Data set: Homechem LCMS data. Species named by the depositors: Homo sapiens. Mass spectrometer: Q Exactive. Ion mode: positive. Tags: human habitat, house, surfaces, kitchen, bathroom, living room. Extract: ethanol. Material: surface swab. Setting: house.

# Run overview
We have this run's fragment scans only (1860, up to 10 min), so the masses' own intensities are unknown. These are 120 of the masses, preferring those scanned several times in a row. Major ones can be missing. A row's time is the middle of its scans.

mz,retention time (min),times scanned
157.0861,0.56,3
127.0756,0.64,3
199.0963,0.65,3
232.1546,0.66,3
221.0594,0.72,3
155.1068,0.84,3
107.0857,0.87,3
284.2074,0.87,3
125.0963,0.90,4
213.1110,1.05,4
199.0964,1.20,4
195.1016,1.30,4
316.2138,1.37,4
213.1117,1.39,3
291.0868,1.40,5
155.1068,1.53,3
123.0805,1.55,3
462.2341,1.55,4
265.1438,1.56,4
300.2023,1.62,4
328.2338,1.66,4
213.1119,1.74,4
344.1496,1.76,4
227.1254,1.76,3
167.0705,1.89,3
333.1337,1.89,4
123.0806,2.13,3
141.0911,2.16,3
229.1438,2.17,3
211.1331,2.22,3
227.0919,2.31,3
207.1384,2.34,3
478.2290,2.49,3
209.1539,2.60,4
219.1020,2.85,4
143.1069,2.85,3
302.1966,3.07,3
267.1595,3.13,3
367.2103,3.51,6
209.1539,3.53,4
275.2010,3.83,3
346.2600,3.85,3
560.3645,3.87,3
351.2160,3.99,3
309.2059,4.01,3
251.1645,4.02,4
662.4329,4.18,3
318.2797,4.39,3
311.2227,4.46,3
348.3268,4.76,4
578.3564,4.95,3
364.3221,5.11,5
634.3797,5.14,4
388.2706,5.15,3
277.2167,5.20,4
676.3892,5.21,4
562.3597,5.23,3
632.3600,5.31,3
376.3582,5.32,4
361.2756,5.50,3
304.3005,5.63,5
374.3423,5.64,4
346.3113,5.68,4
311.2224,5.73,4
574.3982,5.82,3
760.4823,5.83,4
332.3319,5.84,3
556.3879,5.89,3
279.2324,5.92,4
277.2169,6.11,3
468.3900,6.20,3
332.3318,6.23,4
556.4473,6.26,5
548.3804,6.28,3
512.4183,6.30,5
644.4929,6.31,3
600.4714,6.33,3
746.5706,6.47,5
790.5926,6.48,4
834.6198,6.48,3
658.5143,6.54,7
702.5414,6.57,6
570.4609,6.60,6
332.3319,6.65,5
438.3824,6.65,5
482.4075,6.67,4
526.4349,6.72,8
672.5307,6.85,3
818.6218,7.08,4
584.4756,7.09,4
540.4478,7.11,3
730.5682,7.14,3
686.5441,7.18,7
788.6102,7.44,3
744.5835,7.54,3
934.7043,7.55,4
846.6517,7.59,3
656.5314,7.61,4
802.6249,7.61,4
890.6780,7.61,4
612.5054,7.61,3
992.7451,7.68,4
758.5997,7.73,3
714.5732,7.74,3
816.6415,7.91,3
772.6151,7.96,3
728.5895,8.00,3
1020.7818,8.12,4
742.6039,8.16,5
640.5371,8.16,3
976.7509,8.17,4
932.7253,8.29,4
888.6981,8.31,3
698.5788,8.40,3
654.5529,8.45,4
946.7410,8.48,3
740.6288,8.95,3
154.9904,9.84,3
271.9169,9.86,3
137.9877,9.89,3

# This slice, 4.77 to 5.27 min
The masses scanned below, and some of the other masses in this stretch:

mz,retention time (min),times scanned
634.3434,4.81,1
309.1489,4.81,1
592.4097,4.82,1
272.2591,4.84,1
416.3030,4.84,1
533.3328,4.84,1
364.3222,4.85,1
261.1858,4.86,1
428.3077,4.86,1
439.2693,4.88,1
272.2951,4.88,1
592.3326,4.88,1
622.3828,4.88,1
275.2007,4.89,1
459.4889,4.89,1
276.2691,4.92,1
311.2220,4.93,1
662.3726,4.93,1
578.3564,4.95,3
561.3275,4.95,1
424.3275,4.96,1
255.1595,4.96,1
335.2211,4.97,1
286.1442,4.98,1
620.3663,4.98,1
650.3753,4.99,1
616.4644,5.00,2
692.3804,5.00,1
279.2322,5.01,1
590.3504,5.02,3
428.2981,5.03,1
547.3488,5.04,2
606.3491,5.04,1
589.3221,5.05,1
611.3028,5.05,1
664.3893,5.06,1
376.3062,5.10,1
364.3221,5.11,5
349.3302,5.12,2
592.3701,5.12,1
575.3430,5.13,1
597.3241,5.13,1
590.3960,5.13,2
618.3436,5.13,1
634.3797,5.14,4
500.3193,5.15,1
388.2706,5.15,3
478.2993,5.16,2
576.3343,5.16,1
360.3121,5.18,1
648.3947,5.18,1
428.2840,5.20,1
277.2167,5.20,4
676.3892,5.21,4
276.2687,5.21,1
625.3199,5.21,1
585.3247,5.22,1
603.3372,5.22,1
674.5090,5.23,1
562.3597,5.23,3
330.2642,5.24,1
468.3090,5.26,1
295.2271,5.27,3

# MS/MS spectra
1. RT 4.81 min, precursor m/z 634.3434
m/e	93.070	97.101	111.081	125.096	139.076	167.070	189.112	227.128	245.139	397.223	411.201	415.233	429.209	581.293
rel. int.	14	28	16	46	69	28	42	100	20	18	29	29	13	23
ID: Ion formula probably C30H52NO13+.
Peak formulas, by exact mass:
415.233 = C21H35O8+
411.201 = C21H31O8+
397.223 = C21H33O7+
245.139 = C12H21O5+
227.128 = C12H19O4+
189.112 = C9H17O4+
167.070 = C9H11O3+
139.076 = C8H11O2+
125.096 = C8H13O+
111.081 = C7H11O+
97.101 = C7H13+
93.070 = C7H9+

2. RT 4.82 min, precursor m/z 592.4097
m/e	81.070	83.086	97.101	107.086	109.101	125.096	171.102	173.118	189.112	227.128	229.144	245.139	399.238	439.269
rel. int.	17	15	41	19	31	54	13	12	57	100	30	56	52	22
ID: Low-mass fragments fit 173.118 C9H17O3+, 171.102 C9H15O3+, 125.096 C8H13O+, 109.101 C8H13+, 107.086 C8H11+, 97.101 C7H13+, 83.086 C6H11+, 81.070 C6H9+. Tentative formulas, best first: C34H55N3NaO4+, score 0.08. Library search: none.

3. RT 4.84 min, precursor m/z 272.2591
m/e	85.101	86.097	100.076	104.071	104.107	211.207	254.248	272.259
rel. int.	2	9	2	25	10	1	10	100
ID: Ion C16H34NO2+, likely [M+H]+ of C16H33NO2; structure open.
Peak formulas, by exact mass:
272.259 = precursor
254.248 = C16H32NO+ (H2O lost)
211.207 = C14H27O+ (C2H7NO lost)
104.107 = C5H14NO+ (C11H20O lost)
104.071 = C4H10NO2+ (C12H24 lost)
100.076 = C5H10NO+ (C11H24O lost)
86.097 = C5H12N+ (C11H22O2 lost)
85.101 = C6H13+ (C10H21NO2 lost)

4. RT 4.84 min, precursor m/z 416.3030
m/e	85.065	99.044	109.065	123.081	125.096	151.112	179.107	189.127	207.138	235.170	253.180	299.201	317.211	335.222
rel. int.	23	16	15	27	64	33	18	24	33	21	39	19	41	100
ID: Low-mass fragments fit 151.112 C10H15O+, 125.096 C8H13O+, 123.081 C8H11O+, 109.065 C7H9O+, 99.044 C5H7O2+, 85.065 C5H9O+. No formula scored well. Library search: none.

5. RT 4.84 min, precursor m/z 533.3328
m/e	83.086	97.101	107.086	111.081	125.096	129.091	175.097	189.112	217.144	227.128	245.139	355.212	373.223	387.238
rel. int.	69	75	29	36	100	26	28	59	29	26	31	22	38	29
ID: Ion formula probably C27H49O10+.
Peak formulas, by exact mass:
387.238 = C20H35O7+ (C7H14O3 lost)
373.223 = C19H33O7+ (C8H16O3 lost)
355.212 = C19H31O6+ (C8H18O4 lost)
245.139 = C12H21O5+
227.128 = C12H19O4+
217.144 = C11H21O4+
189.112 = C9H17O4+
175.097 = C8H15O4+
129.091 = C7H13O2+
125.096 = C8H13O+
111.081 = C7H11O+
107.086 = C8H11+
97.101 = C7H13+
83.086 = C6H11+

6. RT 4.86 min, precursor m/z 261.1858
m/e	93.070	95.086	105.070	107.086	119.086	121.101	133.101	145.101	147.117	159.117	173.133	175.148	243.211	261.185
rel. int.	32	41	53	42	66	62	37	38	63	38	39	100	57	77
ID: Ion formula C17H25O2+; adduct and structure open.
Peak formulas, by exact mass:
261.185 = precursor
175.148 = C13H19+ (C4H6O2 lost)
173.133 = C13H17+ (C4H8O2 lost)
159.117 = C12H15+ (C5H10O2 lost)
147.117 = C11H15+ (C6H10O2 lost)
145.101 = C11H13+ (C6H12O2 lost)
133.101 = C10H13+ (C7H12O2 lost)
121.101 = C9H13+ (C8H12O2 lost)
119.086 = C9H11+ (C8H14O2 lost)
107.086 = C8H11+ (C9H14O2 lost)
105.070 = C8H9+ (C9H16O2 lost)
95.086 = C7H11+ (C10H14O2 lost)
93.070 = C7H9+ (C10H16O2 lost)

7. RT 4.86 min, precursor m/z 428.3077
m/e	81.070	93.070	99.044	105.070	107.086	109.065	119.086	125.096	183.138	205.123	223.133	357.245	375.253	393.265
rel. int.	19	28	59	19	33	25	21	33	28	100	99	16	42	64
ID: Low-mass fragments fit 125.096 C8H13O+, 119.086 C9H11+, 109.065 C7H9O+, 107.086 C8H11+, 105.070 C8H9+, 99.044 C5H7O2+, 93.070 C7H9+, 81.070 C6H9+. No formula scored well. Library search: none.

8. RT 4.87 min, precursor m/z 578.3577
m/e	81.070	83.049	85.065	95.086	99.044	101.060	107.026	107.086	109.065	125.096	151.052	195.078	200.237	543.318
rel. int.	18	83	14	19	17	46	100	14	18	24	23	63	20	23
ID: Ion formula probably C25H56NO11S+. Likely class: Organic sulfuric acids and derivatives. This scan alone may not settle the call.
Peak formulas, by exact mass:
200.237 = C13H30N+
125.096 = C8H13O+
109.065 = C7H9O+
107.086 = C8H11+
101.060 = C5H9O2+
99.044 = C5H7O2+
95.086 = C7H11+
85.065 = C5H9O+
83.049 = C5H7O+
81.070 = C6H9+

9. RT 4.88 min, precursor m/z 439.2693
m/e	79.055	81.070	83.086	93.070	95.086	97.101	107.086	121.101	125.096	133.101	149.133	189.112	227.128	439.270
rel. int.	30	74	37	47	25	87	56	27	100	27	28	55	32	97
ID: Ion formula probably C24H39O7+.
Peak formulas, by exact mass:
439.270 = precursor
227.128 = C12H19O4+
189.112 = C9H17O4+
149.133 = C11H17+
133.101 = C10H13+
125.096 = C8H13O+
121.101 = C9H13+
107.086 = C8H11+
97.101 = C7H13+
95.086 = C7H11+
93.070 = C7H9+
83.086 = C6H11+
81.070 = C6H9+
79.055 = C6H7+

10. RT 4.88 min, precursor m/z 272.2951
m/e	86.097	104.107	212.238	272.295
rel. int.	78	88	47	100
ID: Ion formula C17H38NO+; adduct and structure open.
Peak formulas, by exact mass:
272.295 = precursor
212.238 = C14H30N+ (C3H8O lost)
104.107 = C5H14NO+ (C12H24 lost)
86.097 = C5H12N+ (C12H26O lost)

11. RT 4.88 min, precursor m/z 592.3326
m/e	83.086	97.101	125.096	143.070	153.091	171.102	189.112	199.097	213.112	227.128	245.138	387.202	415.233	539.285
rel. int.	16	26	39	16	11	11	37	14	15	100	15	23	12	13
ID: Ion formula probably C28H50NO12+.
Peak formulas, by exact mass:
539.285 = C28H43O10+ (2 H2O + NH3 lost)
415.233 = C21H35O8+ (C7H15NO4 lost)
387.202 = C19H31O8+
245.138 = C12H21O5+
227.128 = C12H19O4+
213.112 = C11H17O4+
199.097 = C10H15O4+
189.112 = C9H17O4+
171.102 = C9H15O3+
153.091 = C9H13O2+
143.070 = C7H11O3+
125.096 = C8H13O+
97.101 = C7H13+
83.086 = C6H11+

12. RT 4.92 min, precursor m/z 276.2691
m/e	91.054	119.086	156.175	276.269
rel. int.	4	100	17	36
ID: Ion formula C19H34N+; adduct and structure open. Likely class: Benzene and substituted derivatives.
Peak formulas, by exact mass:
276.269 = precursor
156.175 = C10H22N+ (C9H12 lost)
119.086 = C9H11+ (C10H23N lost)
91.054 = C7H7+ (C12H27N lost)

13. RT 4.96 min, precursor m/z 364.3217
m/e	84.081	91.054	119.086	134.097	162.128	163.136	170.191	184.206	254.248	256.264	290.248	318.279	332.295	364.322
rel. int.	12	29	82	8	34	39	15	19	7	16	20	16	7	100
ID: Ion formula C23H42NO2+; adduct and structure open.
Peak formulas, by exact mass:
364.322 = precursor
332.295 = C22H38NO+ (CH4O lost)
318.279 = C21H36NO+ (C2H6O lost)
290.248 = C19H32NO+ (C4H10O lost)
256.264 = C16H34NO+ (C7H8O lost)
254.248 = C16H32NO+ (C7H10O lost)
184.206 = C12H26N+ (C11H16O2 lost)
170.191 = C11H24N+ (C12H18O2 lost)
163.136 = C11H17N+•
162.128 = C11H16N+
134.097 = C9H12N+
119.086 = C9H11+
91.054 = C7H7+
84.081 = C5H10N+

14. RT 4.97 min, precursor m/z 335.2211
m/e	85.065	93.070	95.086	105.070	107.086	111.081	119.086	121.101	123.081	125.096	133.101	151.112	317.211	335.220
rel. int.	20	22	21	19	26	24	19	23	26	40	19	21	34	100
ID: Ion formula C20H31O4+; adduct and structure open.
Peak formulas, by exact mass:
335.220 = precursor
317.211 = C20H29O3+ (H2O lost)
151.112 = C10H15O+ (C10H16O3 lost)
133.101 = C10H13+
125.096 = C8H13O+
123.081 = C8H11O+
121.101 = C9H13+
119.086 = C9H11+
111.081 = C7H11O+
107.086 = C8H11+
105.070 = C8H9+
95.086 = C7H11+
93.070 = C7H9+
85.065 = C5H9O+

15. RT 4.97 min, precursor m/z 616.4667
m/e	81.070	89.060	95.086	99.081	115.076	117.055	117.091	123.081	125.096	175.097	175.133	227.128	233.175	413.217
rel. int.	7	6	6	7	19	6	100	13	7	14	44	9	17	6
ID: [M+NH4]+ of C30H62O11; best candidate, uncertain: PPG (10), CC(O)COC(C)COC(C)COC(C)COC(C)COC(C)COC(C)COC(C)COC(C)COC(C)CO.
Peak formulas, by exact mass:
233.175 = C12H25O4+
227.128 = C12H19O4+
175.133 = C9H19O3+
175.097 = C8H15O4+
125.096 = C8H13O+
123.081 = C8H11O+
117.091 = C6H13O2+
117.055 = C5H9O3+
115.076 = C6H11O2+
99.081 = C6H11O+
95.086 = C7H11+
89.060 = C4H9O2+
81.070 = C6H9+
Possible structures for C30H62O11 [M+NH4]+ (probability):
PPG (10), CC(O)COC(C)COC(C)COC(C)COC(C)COC(C)COC(C)COC(C)COC(C)COC(C)CO (0.68)
CC(O)COC(C)COC(C)COC(C)COC(C)COCC(C)OCC(C)OCC(C)OCC(C)OCC(C)O (0.07)
something else (0.25)

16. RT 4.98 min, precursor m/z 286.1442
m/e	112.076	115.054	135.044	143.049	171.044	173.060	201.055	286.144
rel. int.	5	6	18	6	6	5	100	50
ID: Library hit: Piperine; C17H19NO3; [M+H]+; O=C(C=CC=Cc1ccc2c(c1)OCO2)N1CCCCC1. (Alkaloids and derivatives).
Peak formulas, by exact mass:
286.144 = precursor
201.055 = C12H9O3+ (piece *C(=O)C=CC=Cc1ccc2c(c1)OCO2)
173.060 = C11H9O2+ (piece *C=CC=Cc1ccc2c(c1)OCO2)
171.044 = C11H7O2+ (C6H13NO lost)
143.049 = C10H7O+ (C7H13NO2 lost)
135.044 = C8H7O2+ (C9H13NO lost)
115.054 = C9H7+ (C8H13NO3 lost)
112.076 = C6H10NO+ (piece *C(=O)N1CCCCC1)

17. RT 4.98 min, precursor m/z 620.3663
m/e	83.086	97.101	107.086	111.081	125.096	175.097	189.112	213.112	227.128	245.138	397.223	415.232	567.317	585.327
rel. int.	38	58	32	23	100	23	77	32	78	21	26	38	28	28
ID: Ion formula probably C30H54NO12+.
Peak formulas, by exact mass:
585.327 = C30H49O11+ (H2O + NH3 lost)
567.317 = C30H47O10+ (2 H2O + NH3 lost)
415.232 = C21H35O8+
397.223 = C21H33O7+
245.138 = C12H21O5+
227.128 = C12H19O4+
213.112 = C11H17O4+
189.112 = C9H17O4+
175.097 = C8H15O4+
125.096 = C8H13O+
111.081 = C7H11O+
107.086 = C8H11+
97.101 = C7H13+
83.086 = C6H11+

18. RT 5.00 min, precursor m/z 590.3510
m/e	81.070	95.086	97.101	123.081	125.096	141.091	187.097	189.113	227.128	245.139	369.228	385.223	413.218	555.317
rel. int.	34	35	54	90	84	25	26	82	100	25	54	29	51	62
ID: Ion formula probably C29H52NO11+.
Peak formulas, by exact mass:
555.317 = C29H47O10+ (H2O + NH3 lost)
413.218 = C21H33O8+ (C8H19NO3 lost)
385.223 = C20H33O7+
369.228 = C20H33O6+
245.139 = C12H21O5+
227.128 = C12H19O4+
189.113 = C9H17O4+
187.097 = C9H15O4+
141.091 = C8H13O2+
125.096 = C8H13O+
123.081 = C8H11O+
97.101 = C7H13+
95.086 = C7H11+
81.070 = C6H9+

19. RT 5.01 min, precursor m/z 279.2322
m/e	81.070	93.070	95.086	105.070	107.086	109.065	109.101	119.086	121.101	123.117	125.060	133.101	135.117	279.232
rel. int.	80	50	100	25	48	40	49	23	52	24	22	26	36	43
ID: Ion formula C18H31O2+; adduct and structure open. Likely class: Fatty Acyls.
Peak formulas, by exact mass:
279.232 = precursor
135.117 = C10H15+ (C8H16O2 lost)
133.101 = C10H13+ (C8H18O2 lost)
125.060 = C7H9O2+ (C11H22 lost)
123.117 = C9H15+ (C9H16O2 lost)
121.101 = C9H13+ (C9H18O2 lost)
119.086 = C9H11+ (C9H20O2 lost)
109.101 = C8H13+ (C10H18O2 lost)
109.065 = C7H9O+ (C11H22O lost)
107.086 = C8H11+ (C10H20O2 lost)
105.070 = C8H9+ (C10H22O2 lost)
95.086 = C7H11+ (C11H20O2 lost)
93.070 = C7H9+ (C11H22O2 lost)
81.070 = C6H9+ (C12H22O2 lost)

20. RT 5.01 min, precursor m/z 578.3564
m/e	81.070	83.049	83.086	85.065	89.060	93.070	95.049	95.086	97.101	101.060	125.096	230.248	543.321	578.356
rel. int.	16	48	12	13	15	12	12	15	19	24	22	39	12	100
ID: Ion formula probably C28H52NO11+.
Peak formulas, by exact mass:
578.356 = precursor
230.248 = C14H32NO+
125.096 = C8H13O+
101.060 = C5H9O2+
97.101 = C7H13+
95.086 = C7H11+
95.049 = C6H7O+
93.070 = C7H9+
89.060 = C4H9O2+
85.065 = C5H9O+
83.086 = C6H11+
83.049 = C5H7O+
81.070 = C6H9+

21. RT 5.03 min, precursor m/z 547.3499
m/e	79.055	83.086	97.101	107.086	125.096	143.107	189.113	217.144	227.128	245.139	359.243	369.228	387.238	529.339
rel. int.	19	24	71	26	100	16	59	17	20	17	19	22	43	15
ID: Ion C28H51O10+, likely [M+H]+ of C28H50O10; structure open.
Peak formulas, by exact mass:
529.339 = C28H49O9+ (H2O lost)
387.238 = C20H35O7+ (C8H16O3 lost)
369.228 = C20H33O6+ (C8H18O4 lost)
359.243 = C19H35O6+ (C9H16O4 lost)
245.139 = C12H21O5+
227.128 = C12H19O4+
217.144 = C11H21O4+
189.113 = C9H17O4+
143.107 = C8H15O2+
125.096 = C8H13O+
107.086 = C8H11+
97.101 = C7H13+
83.086 = C6H11+
79.055 = C6H7+

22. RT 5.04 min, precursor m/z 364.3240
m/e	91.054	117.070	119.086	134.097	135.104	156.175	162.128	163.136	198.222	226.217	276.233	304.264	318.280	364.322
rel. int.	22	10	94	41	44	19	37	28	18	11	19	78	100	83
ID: Low-mass fragments fit 162.128 C11H16N+, 156.175 C10H22N+, 134.097 C9H12N+, 119.086 C9H11+, 117.070 C9H9+, 91.054 C7H7+. Possible markers: 91.054 (benzyl or tropylium). No formula scored well. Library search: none.

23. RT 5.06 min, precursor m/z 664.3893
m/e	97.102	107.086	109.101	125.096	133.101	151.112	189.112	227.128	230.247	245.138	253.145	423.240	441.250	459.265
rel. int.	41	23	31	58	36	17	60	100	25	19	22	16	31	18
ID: Ion formula C32H58NO13+; adduct and structure open.
Peak formulas, by exact mass:
441.250 = C23H37O8+
245.138 = C12H21O5+
230.247 = C14H32NO+
227.128 = C12H19O4+
189.112 = C9H17O4+
151.112 = C10H15O+
133.101 = C10H13+
125.096 = C8H13O+
109.101 = C8H13+
107.086 = C8H11+
97.102 = C7H13+

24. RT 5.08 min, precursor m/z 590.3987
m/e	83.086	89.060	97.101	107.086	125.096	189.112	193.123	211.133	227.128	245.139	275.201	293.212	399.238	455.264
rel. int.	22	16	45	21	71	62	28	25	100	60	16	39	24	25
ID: Low-mass fragments fit 125.096 C8H13O+, 107.086 C8H11+, 97.101 C7H13+, 89.060 C4H9O2+, 83.086 C6H11+. Possible markers: 89.060 (polyethylene glycol unit). No formula scored well. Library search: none.

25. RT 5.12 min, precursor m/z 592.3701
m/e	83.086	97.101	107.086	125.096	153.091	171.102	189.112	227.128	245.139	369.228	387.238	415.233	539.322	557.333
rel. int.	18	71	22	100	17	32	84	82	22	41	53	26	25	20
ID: Ion C29H54NO11+, likely [M+NH4]+ of C29H50O11; structure open.
Peak formulas, by exact mass:
557.333 = C29H49O10+ (H2O + NH3 lost)
539.322 = C29H47O9+ (2 H2O + NH3 lost)
415.233 = C21H35O8+ (C8H19NO3 lost)
387.238 = C20H35O7+
369.228 = C20H33O6+
245.139 = C12H21O5+
227.128 = C12H19O4+
189.112 = C9H17O4+
171.102 = C9H15O3+
153.091 = C9H13O2+
125.096 = C8H13O+
107.086 = C8H11+
97.101 = C7H13+
83.086 = C6H11+

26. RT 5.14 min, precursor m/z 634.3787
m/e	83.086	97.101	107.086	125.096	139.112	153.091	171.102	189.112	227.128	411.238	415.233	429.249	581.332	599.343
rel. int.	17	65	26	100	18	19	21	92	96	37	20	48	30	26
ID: Ion C31H56NO12+, likely [M+NH4]+ of C31H52O12; structure open.
Peak formulas, by exact mass:
599.343 = C31H51O11+ (H2O + NH3 lost)
581.332 = C31H49O10+ (2 H2O + NH3 lost)
429.249 = C22H37O8+
415.233 = C21H35O8+
411.238 = C22H35O7+
227.128 = C12H19O4+
189.112 = C9H17O4+
171.102 = C9H15O3+
153.091 = C9H13O2+
139.112 = C9H15O+
125.096 = C8H13O+
107.086 = C8H11+
97.101 = C7H13+
83.086 = C6H11+

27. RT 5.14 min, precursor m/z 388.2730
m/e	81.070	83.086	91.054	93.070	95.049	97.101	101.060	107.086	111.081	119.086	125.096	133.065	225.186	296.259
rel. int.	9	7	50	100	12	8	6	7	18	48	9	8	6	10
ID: Low-mass fragments fit 125.096 C8H13O+, 119.086 C9H11+, 111.081 C7H11O+, 107.086 C8H11+, 101.060 C5H9O2+, 97.101 C7H13+, 95.049 C6H7O+, 93.070 C7H9+, 91.054 C7H7+, 83.086 C6H11+, 81.070 C6H9+. Possible markers: 91.054 (benzyl or tropylium). No formula scored well. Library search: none.

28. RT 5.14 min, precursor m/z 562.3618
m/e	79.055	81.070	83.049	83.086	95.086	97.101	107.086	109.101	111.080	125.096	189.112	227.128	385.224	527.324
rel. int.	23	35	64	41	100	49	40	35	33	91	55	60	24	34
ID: Mass differences fit H2O + NH3 to 527.324. Low-mass fragments fit 125.096 C8H13O+, 111.080 C7H11O+, 109.101 C8H13+, 107.086 C8H11+, 97.101 C7H13+, 95.086 C7H11+, 83.086 C6H11+, 83.049 C5H7O+, 81.070 C6H9+, 79.055 C6H7+. Tentative formulas, best first: C27H53N3O7P+, score 0.11. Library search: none.

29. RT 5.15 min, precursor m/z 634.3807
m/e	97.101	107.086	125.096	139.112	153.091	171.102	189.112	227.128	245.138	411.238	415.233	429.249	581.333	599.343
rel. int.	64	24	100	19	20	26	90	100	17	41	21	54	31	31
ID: Ion C31H56NO12+, likely [M+NH4]+ of C31H52O12; structure open.
Peak formulas, by exact mass:
599.343 = C31H51O11+ (H2O + NH3 lost)
581.333 = C31H49O10+ (2 H2O + NH3 lost)
429.249 = C22H37O8+
415.233 = C21H35O8+
411.238 = C22H35O7+
245.138 = C12H21O5+
227.128 = C12H19O4+
189.112 = C9H17O4+
171.102 = C9H15O3+
153.091 = C9H13O2+
139.112 = C9H15O+
125.096 = C8H13O+
107.086 = C8H11+
97.101 = C7H13+

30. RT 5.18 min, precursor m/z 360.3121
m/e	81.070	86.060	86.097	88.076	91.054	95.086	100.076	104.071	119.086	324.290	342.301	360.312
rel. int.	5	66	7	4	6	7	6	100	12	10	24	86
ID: Ion C20H42NO4+, likely [M+H]+ of C20H41NO4; structure open.
Peak formulas, by exact mass:
360.312 = precursor
342.301 = C20H40NO3+ (H2O lost)
324.290 = C20H38NO2+ (2 H2O lost)
119.086 = C9H11+
104.071 = C4H10NO2+
100.076 = C5H10NO+
95.086 = C7H11+
91.054 = C7H7+
88.076 = C4H10NO+
86.097 = C5H12N+
86.060 = C4H8NO+
81.070 = C6H9+

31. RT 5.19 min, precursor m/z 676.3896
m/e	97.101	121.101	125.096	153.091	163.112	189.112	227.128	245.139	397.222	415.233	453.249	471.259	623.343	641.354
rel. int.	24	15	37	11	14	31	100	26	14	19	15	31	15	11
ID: Ion formula probably C33H58NO13+. This ion alone may not settle the call.
Peak formulas, by exact mass:
641.354 = C33H53O12+ (H2O + NH3 lost)
623.343 = C33H51O11+ (2 H2O + NH3 lost)
471.259 = C24H39O9+
453.249 = C24H37O8+
415.233 = C21H35O8+
397.222 = C21H33O7+
245.139 = C12H21O5+
227.128 = C12H19O4+
189.112 = C9H17O4+
163.112 = C11H15O+
153.091 = C9H13O2+
125.096 = C8H13O+
121.101 = C9H13+
97.101 = C7H13+

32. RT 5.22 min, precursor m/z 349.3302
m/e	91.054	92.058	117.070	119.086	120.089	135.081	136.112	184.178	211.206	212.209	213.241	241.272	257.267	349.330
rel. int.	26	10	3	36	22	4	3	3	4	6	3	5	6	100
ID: Ion C23H42NO+, likely [M]+ of C23H42NO; structure open. Likely class: Benzene and substituted derivatives. What was isolated is the M+1 isotope of that ion.

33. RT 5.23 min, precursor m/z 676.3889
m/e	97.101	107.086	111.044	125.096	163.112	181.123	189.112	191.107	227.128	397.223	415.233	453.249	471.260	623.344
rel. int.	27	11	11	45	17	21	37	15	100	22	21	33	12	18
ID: Low-mass fragments fit 163.112 C11H15O+, 125.096 C8H13O+, 111.044 C6H7O2+, 107.086 C8H11+, 97.101 C7H13+. Tentative formulas, best first: C33H58NO13+, score 0.16. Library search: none.

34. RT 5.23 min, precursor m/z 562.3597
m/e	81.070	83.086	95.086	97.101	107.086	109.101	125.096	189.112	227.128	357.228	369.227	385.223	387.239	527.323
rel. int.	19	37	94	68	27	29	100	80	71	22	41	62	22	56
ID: Ion formula probably C28H52NO10+.
Peak formulas, by exact mass:
527.323 = C28H47O9+ (H2O + NH3 lost)
387.239 = C20H35O7+ (C8H17NO3 lost)
385.223 = C20H33O7+ (C8H19NO3 lost)
369.227 = C20H33O6+ (C8H19NO4 lost)
357.228 = C19H33O6+
227.128 = C12H19O4+
189.112 = C9H17O4+
125.096 = C8H13O+
109.101 = C8H13+
107.086 = C8H11+
97.101 = C7H13+
95.086 = C7H11+
83.086 = C6H11+
81.070 = C6H9+

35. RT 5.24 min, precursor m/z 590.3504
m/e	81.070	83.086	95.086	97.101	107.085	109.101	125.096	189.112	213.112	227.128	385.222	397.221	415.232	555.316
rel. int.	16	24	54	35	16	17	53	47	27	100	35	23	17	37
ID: Low-mass fragments fit 125.096 C8H13O+, 109.101 C8H13+, 107.085 C8H11+, 97.101 C7H13+, 95.086 C7H11+, 83.086 C6H11+, 81.070 C6H9+. No formula scored well. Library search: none.

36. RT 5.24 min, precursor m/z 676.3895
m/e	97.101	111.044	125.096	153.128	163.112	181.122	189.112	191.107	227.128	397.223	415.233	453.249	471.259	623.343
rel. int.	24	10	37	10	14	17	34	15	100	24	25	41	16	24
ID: Ion formula probably C33H58NO13+. This ion alone may not settle the call.
Peak formulas, by exact mass:
623.343 = C33H51O11+ (2 H2O + NH3 lost)
471.259 = C24H39O9+
453.249 = C24H37O8+
415.233 = C21H35O8+
397.223 = C21H33O7+
227.128 = C12H19O4+
191.107 = C12H15O2+
189.112 = C9H17O4+
181.122 = C11H17O2+
163.112 = C11H15O+
153.128 = C10H17O+
125.096 = C8H13O+
111.044 = C6H7O2+
97.101 = C7H13+

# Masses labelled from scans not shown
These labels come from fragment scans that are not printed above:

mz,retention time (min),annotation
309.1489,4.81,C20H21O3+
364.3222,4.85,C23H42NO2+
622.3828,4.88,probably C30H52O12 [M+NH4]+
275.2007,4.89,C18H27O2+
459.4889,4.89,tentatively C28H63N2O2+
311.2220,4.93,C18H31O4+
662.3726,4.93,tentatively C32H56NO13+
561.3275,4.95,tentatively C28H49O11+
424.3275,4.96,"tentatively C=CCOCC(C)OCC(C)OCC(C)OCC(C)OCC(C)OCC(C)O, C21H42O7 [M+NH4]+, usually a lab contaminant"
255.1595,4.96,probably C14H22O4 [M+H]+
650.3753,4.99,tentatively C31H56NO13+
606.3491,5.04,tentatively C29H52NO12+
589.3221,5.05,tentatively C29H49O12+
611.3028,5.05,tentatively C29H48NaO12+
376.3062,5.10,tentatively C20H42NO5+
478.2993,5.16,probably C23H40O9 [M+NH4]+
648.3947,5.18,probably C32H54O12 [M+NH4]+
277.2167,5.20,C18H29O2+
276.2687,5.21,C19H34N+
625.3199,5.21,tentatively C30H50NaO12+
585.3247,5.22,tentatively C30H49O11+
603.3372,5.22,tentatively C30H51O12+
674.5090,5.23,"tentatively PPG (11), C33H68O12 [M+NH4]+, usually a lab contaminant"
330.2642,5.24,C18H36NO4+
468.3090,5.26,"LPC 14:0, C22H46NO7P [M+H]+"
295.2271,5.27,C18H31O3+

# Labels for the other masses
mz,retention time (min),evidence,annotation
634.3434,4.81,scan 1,tentatively C30H52NO13+
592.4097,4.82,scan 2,unassigned
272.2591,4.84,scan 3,probably C16H33NO2 [M+H]+
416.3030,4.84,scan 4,unassigned
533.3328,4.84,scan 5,tentatively C27H49O10+
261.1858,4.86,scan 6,C17H25O2+
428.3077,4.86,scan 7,unassigned
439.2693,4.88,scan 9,tentatively C24H39O7+
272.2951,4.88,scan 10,C17H38NO+
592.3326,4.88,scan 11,tentatively C28H50NO12+
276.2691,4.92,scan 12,C19H34N+
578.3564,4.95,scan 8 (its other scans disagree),tentatively C25H56NO11S+
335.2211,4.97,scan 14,C20H31O4+
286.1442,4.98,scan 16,"putatively Piperine, C17H19NO3 [M+H]+"
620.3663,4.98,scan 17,tentatively C30H54NO12+
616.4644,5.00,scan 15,"tentatively PPG (10), C30H62O11 [M+NH4]+, usually a lab contaminant"
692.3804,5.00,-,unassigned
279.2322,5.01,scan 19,C18H31O2+
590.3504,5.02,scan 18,tentatively C29H52NO11+
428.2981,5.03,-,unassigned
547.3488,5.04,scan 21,probably C28H50O10 [M+H]+
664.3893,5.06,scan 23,C32H58NO13+
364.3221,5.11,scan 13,C23H42NO2+
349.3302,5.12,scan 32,perhaps an isotope peak of C23H42NO+
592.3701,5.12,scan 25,probably C29H50O11 [M+NH4]+
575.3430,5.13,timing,probably [M+H]+ of the molecule that gives 592.3701 (C29H50O11)
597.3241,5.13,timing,probably [M+Na]+ of the molecule that gives 592.3701 (C29H50O11)
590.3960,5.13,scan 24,unassigned
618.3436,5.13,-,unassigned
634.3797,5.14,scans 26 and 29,probably C31H52O12 [M+NH4]+
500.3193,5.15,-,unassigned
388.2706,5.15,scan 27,unassigned
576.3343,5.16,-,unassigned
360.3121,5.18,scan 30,probably C20H41NO4 [M+H]+
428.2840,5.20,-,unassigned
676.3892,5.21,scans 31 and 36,tentatively C33H58NO13+
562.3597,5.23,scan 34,tentatively C28H52NO10+

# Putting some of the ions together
- At 5.12 min, 3 masses probably come from one molecule, C29H50O11: 592.3701 [M+NH4]+, 575.3430 [M+H]+ and 597.3241 [M+Na]+.